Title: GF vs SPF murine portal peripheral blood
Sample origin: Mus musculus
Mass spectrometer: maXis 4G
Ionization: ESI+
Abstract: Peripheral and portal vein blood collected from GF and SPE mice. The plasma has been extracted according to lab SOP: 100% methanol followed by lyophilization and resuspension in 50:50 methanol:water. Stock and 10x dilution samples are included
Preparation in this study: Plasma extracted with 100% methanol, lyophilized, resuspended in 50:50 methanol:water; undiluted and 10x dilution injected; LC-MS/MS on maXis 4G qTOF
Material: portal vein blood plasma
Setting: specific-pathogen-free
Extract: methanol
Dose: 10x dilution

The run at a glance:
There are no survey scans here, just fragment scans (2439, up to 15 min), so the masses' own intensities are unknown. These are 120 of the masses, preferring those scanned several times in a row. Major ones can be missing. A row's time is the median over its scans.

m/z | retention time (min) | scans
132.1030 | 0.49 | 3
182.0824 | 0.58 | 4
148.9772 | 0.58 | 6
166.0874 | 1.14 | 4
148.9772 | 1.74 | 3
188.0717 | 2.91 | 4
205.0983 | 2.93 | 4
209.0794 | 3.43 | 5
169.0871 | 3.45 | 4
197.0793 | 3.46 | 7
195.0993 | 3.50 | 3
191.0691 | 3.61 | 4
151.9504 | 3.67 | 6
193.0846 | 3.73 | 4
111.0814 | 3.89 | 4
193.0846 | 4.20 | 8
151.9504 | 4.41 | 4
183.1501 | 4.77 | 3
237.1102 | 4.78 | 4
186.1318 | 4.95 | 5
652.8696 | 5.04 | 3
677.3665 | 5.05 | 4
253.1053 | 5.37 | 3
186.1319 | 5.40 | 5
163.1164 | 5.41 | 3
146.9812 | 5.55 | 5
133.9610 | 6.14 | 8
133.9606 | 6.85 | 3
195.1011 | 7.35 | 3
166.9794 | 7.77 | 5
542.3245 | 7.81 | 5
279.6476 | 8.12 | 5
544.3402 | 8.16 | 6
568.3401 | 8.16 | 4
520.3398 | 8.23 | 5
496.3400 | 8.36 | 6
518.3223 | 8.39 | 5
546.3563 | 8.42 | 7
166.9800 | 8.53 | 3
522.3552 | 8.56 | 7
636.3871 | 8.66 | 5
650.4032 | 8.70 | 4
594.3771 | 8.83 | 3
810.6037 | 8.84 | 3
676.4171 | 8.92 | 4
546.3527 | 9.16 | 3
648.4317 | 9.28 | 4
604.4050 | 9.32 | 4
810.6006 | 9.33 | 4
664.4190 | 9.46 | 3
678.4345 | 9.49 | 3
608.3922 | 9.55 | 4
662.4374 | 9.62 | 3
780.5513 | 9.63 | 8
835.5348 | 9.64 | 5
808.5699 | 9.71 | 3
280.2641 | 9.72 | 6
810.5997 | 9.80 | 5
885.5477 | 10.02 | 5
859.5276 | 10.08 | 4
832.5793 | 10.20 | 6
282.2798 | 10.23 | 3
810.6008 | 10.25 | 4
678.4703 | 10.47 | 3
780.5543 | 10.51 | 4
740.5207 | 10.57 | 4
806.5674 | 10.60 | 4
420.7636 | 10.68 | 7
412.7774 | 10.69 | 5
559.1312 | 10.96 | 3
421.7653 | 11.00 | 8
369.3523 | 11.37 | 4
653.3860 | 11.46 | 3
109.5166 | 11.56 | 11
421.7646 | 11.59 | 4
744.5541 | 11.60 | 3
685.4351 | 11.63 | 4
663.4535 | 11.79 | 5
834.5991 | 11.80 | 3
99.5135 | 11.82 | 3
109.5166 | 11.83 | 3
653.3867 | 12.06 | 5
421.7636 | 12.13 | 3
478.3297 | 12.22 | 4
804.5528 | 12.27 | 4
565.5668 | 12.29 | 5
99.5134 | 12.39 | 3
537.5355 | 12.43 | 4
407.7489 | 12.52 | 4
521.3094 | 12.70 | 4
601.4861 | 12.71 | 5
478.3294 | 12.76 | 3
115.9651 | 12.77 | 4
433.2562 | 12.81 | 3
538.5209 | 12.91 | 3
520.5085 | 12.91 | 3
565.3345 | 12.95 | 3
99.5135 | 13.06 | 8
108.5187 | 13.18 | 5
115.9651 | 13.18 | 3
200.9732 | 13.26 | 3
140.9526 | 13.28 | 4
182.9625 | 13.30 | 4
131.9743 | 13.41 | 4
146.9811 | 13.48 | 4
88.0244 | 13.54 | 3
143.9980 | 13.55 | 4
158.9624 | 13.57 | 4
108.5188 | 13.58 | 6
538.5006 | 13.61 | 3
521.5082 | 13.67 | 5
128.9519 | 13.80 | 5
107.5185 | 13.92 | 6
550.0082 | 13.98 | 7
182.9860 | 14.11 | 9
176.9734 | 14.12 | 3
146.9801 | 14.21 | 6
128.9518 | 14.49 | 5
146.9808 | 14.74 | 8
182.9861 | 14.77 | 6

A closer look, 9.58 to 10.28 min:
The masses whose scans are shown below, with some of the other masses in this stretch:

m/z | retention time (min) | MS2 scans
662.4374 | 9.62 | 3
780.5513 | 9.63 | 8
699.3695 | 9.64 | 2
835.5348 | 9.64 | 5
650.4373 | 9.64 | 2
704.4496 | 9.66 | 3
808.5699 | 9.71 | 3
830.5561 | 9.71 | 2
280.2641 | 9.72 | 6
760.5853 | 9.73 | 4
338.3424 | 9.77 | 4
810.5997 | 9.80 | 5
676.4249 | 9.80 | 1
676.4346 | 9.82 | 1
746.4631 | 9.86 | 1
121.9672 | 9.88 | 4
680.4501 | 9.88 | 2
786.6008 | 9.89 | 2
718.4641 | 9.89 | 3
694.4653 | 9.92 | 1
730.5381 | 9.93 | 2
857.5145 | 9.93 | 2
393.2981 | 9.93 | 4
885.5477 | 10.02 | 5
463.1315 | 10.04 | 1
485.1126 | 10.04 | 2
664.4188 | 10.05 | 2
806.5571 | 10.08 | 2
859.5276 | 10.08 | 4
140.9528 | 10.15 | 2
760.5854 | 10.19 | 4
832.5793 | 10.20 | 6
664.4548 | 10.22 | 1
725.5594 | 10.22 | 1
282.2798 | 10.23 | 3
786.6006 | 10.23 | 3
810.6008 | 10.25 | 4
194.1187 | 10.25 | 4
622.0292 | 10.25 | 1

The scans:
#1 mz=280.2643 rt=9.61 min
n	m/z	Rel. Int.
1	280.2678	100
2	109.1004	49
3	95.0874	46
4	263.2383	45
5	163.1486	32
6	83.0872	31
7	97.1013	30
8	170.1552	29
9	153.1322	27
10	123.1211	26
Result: Mass differences fit NH3 to 263.2383.

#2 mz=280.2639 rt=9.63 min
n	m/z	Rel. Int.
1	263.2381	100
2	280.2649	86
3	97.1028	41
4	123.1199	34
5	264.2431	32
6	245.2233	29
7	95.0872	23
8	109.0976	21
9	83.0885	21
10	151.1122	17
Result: Mass differences fit NH3 to 263.2381. Composition C18H34NO+; not identified further.

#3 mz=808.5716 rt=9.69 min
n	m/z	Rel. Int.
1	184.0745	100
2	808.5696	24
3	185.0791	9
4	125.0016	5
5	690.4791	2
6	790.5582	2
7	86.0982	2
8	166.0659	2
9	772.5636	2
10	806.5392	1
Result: Likely formula C42H82NO11P ([M+H]+, ion C42H83NO11P+).

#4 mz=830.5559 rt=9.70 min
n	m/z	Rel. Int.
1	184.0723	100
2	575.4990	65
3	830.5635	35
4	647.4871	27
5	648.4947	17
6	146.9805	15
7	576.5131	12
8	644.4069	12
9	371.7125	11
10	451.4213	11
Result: Composition C44H81NO11P+; not identified further.

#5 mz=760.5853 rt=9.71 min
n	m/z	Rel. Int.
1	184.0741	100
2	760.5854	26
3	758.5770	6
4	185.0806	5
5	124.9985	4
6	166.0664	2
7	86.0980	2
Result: [M+H]+ of PC 34:1, C42H82NO8P (rule-based lipid annotation).

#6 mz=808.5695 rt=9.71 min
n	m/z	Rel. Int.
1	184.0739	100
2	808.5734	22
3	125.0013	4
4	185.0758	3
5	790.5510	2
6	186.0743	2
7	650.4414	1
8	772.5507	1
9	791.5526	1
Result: Likely formula C42H82NO11P ([M+H]+, ion C42H83NO11P+).

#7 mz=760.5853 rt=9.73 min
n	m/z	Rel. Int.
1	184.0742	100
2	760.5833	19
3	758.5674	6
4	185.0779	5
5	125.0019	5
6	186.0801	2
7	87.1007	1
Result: Level 3: PC 34:1 | C42H82NO8P | [M+H]+.

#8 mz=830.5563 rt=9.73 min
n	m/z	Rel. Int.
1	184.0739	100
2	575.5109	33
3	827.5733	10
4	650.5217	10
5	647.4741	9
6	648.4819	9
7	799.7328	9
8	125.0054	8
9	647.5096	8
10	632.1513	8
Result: Composition C44H81NO11P+; not identified further. Class: Glycerophospholipids.

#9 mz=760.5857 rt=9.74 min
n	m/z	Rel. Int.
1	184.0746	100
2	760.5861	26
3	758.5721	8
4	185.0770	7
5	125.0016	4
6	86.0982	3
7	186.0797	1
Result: Level 3: PC 34:1 | C42H82NO8P | [M+H]+.

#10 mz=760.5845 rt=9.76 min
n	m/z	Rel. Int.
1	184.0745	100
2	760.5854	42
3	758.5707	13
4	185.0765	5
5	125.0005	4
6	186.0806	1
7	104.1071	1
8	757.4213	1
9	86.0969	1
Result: Fragments are those of a phosphatidylcholine. Mass fits PC 34:1, C42H82NO8P, as [M+H]+.

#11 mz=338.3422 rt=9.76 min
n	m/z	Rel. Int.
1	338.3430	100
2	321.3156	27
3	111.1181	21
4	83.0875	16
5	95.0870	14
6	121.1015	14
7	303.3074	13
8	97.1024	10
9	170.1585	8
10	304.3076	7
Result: Mass differences fit H2O + NH3 to 303.3074. Probably FA 22:1 amide, C22H43NO, as [M+H]+.

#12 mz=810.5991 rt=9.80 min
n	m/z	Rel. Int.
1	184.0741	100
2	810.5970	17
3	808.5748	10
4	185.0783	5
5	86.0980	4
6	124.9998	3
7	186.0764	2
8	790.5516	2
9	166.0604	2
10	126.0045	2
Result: Level 3: PC 38:4 | C46H84NO8P | [M+H]+.

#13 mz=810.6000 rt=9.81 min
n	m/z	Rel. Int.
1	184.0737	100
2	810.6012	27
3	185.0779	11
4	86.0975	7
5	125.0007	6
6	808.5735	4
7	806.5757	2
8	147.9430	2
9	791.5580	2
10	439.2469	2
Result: Fragments: 184.0737 C5H15NO4P+, 86.0975 C5H12N+. [M+H]+ of PC 38:4, C46H84NO8P (rule-based lipid annotation).

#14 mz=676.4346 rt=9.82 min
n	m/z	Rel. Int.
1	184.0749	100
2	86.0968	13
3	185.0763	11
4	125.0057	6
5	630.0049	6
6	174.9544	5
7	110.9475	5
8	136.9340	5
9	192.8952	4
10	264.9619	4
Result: [M+H]+ of PC O-30:8, C38H62NO7P (rule-based lipid annotation). Sum composition; the individual chains are not resolved.

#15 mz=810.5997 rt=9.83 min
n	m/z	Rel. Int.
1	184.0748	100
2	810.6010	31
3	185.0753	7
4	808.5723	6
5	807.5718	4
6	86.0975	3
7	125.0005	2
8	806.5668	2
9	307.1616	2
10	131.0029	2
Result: PC 38:4, C46H84NO8P, [M+H]+; phosphatidylcholine by its class-specific fragments.

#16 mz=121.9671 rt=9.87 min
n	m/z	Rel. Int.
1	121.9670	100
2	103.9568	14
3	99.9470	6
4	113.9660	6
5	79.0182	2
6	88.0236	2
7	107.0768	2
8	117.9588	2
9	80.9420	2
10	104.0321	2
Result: Reads as inorganic or metal-containing ion.

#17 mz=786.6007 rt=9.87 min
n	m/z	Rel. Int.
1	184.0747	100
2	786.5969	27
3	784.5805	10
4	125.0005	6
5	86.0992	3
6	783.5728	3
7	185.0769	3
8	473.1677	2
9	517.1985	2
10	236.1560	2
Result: Fragment formulas: 184.0747 C5H15NO4P+, 125.0005 C2H6O4P+. Level 3: PC 36:2 | C44H84NO8P | [M+H]+.

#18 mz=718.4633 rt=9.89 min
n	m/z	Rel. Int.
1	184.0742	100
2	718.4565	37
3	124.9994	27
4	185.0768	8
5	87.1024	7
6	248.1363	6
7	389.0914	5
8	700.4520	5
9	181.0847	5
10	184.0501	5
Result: Tentatively the lipid PS 31:2 (C37H68NO10P, [M+H]+). This scan alone may not settle the call.

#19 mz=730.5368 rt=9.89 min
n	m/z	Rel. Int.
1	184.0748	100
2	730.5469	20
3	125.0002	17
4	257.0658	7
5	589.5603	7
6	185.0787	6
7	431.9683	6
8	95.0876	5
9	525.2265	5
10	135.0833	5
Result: [M+H]+ of PC 32:2, C40H76NO8P (rule-based lipid annotation).

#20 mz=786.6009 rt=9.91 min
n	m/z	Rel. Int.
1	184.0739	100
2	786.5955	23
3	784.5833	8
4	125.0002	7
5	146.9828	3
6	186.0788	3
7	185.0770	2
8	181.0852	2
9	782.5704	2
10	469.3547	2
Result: Assigned product ions: 184.0739 C5H15NO4P+, 125.0002 C2H6O4P+. Composition C44H85NO8P+; not identified further. Class: Glycerophospholipids.

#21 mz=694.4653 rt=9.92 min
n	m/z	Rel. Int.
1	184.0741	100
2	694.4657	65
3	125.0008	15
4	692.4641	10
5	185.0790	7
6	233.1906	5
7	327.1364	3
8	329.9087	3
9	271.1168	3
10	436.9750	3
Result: Probably PC 27:1;O2, C35H68NO10P, as [M+H]+.

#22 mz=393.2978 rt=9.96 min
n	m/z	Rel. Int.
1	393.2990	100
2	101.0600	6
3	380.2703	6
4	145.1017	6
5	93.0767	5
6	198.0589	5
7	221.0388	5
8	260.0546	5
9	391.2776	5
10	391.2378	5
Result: Ion formula probably C22H42NaO4+. This ion alone may not settle the call.

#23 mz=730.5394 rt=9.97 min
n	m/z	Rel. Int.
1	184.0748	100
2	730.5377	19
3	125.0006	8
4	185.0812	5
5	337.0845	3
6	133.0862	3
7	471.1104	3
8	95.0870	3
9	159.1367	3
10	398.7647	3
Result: [M+H]+ of PC 32:2, C40H76NO8P (rule-based lipid annotation).

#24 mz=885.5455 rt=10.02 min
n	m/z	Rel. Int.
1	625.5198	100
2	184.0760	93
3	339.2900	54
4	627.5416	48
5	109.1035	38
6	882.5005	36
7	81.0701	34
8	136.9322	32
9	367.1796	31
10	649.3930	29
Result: Not annotated.

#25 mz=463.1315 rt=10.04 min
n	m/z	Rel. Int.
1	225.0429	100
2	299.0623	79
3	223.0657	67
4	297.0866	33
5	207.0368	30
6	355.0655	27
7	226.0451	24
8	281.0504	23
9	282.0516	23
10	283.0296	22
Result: Unknown.

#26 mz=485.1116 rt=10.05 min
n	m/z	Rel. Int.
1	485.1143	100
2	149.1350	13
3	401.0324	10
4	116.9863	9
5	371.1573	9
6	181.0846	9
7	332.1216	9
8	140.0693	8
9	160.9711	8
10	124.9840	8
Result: Ion formula probably C23H21F3N2NaO3S+. This ion alone may not settle the call.

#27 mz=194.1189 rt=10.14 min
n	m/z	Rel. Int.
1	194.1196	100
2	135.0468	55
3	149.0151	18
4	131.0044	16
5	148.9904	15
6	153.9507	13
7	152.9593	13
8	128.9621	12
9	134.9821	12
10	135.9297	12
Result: Mass differences fit C3H9N to 135.0468. Ion formula probably C11H16NO2+. This scan alone may not settle the call. Some main peaks are unassigned, so the spectrum may be mixed.

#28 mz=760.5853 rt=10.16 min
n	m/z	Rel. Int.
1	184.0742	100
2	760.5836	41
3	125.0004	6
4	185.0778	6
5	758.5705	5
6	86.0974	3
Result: Fragments: 184.0742 C5H15NO4P+, 125.0004 C2H6O4P+. Lipid: PC 34:1 (C42H82NO8P, [M+H]+).

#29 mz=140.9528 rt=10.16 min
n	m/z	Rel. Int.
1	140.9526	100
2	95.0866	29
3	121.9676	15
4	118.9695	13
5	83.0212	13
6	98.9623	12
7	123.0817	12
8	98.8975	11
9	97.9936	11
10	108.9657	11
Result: Unknown.

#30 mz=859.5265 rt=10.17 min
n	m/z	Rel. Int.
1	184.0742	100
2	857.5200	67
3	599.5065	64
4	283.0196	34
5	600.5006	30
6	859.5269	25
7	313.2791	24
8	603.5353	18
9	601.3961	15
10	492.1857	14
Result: No confident match or formula.

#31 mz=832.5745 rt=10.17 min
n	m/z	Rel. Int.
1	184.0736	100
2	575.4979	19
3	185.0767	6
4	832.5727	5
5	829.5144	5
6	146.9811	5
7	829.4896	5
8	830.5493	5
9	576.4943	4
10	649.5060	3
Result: Likely formula C44H82NO11P ([M+H]+, ion C44H83NO11P+).

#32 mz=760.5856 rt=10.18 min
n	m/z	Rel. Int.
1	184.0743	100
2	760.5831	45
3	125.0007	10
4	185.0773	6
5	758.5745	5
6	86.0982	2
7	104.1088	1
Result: Level 3: PC 34:1 | C42H82NO8P | [M+H]+.

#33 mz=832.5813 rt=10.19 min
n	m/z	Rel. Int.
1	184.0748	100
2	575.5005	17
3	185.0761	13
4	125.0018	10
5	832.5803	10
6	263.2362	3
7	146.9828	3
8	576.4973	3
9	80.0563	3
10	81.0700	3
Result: Likely formula C48H82NO8P ([M+H]+, ion C48H83NO8P+).

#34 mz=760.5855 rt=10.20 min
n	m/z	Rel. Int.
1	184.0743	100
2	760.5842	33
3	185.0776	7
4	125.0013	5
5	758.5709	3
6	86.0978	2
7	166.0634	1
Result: Fragments: 184.0743 C5H15NO4P+, 125.0013 C2H6O4P+. Lipid: PC 34:1 (C42H82NO8P, [M+H]+).

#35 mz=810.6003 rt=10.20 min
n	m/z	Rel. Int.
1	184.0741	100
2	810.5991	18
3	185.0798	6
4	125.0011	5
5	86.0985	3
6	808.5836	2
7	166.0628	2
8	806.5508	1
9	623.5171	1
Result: Fragments are those of a phosphatidylcholine. Mass fits PC 38:4, C46H84NO8P, as [M+H]+.

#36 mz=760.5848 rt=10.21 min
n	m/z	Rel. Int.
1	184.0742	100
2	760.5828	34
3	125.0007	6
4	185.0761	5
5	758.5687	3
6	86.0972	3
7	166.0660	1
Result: Fragment formulas: 184.0742 C5H15NO4P+, 125.0007 C2H6O4P+. Lipid: PC 34:1 (C42H82NO8P, [M+H]+).

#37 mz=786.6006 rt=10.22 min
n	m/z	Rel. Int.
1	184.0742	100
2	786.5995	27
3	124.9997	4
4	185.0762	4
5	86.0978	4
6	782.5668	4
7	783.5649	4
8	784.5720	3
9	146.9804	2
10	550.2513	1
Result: Fragments: 184.0742 C5H15NO4P+, 124.9997 C2H6O4P+. Level 3: PC 36:2 | C44H84NO8P | [M+H]+.

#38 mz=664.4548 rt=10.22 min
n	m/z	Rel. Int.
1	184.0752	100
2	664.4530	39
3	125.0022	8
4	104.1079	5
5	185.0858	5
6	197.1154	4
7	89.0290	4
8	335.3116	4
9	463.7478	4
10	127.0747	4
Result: Likely formula C34H66NO9P ([M+H]+, ion C34H67NO9P+).

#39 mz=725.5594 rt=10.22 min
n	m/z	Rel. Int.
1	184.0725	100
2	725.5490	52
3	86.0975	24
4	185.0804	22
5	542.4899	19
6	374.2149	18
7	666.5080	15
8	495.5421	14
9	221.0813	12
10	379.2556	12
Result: Ion formula probably C41H78N2O6P+.

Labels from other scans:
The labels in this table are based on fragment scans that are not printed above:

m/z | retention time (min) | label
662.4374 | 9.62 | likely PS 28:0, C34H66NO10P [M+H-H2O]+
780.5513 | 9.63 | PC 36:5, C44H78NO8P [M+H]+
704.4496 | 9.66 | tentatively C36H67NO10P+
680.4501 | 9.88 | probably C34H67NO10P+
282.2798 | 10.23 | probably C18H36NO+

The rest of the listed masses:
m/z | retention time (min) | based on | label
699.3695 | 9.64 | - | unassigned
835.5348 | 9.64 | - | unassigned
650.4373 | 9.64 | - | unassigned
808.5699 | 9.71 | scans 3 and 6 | probably C42H82NO11P [M+H]+
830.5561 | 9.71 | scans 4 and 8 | probably C44H81NO11P+
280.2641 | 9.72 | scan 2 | probably C18H34NO+
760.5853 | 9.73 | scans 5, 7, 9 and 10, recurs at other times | PC 34:1, C42H82NO8P [M+H]+ (perhaps background, or a peak's tail)
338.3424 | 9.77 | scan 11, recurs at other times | likely FA 22:1 amide, C22H43NO [M+H]+, usually a lab contaminant (perhaps background, or a peak's tail)
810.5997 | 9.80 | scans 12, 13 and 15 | PC 38:4, C46H84NO8P [M+H]+
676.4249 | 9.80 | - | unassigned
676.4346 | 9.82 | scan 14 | PC O-30:8, C38H62NO7P [M+H]+
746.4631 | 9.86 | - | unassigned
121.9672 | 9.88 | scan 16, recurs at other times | probably an inorganic or metal-containing ion (perhaps background, or a peak's tail)
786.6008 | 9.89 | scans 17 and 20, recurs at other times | PC 36:2, C44H84NO8P [M+H]+ (perhaps background, or a peak's tail)
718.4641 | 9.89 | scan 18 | tentatively PS 31:2, C37H68NO10P [M+H]+
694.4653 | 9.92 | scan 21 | likely PC 27:1;O2, C35H68NO10P [M+H]+
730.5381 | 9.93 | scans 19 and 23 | PC 32:2, C40H76NO8P [M+H]+
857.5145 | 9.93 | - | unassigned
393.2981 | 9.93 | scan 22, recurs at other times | tentatively C22H42NaO4+ (perhaps background, or a peak's tail)
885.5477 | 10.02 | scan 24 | unassigned
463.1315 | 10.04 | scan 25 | unassigned
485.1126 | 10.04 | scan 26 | tentatively C23H21F3N2NaO3S+
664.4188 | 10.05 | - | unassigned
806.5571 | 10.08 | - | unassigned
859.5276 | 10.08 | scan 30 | unassigned
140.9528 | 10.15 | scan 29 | unassigned
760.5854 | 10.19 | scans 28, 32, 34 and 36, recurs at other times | PC 34:1, C42H82NO8P [M+H]+ (perhaps background, or a peak's tail)
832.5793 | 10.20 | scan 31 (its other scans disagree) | probably C44H82NO11P [M+H]+
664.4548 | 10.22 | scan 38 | probably C34H66NO9P [M+H]+
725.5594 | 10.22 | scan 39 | tentatively C41H78N2O6P+
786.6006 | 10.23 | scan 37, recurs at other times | PC 36:2, C44H84NO8P [M+H]+ (perhaps background, or a peak's tail)
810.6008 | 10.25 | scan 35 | PC 38:4, C46H84NO8P [M+H]+
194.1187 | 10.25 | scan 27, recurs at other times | tentatively C11H16NO2+ (the spectrum may be mixed) (perhaps background, or a peak's tail)
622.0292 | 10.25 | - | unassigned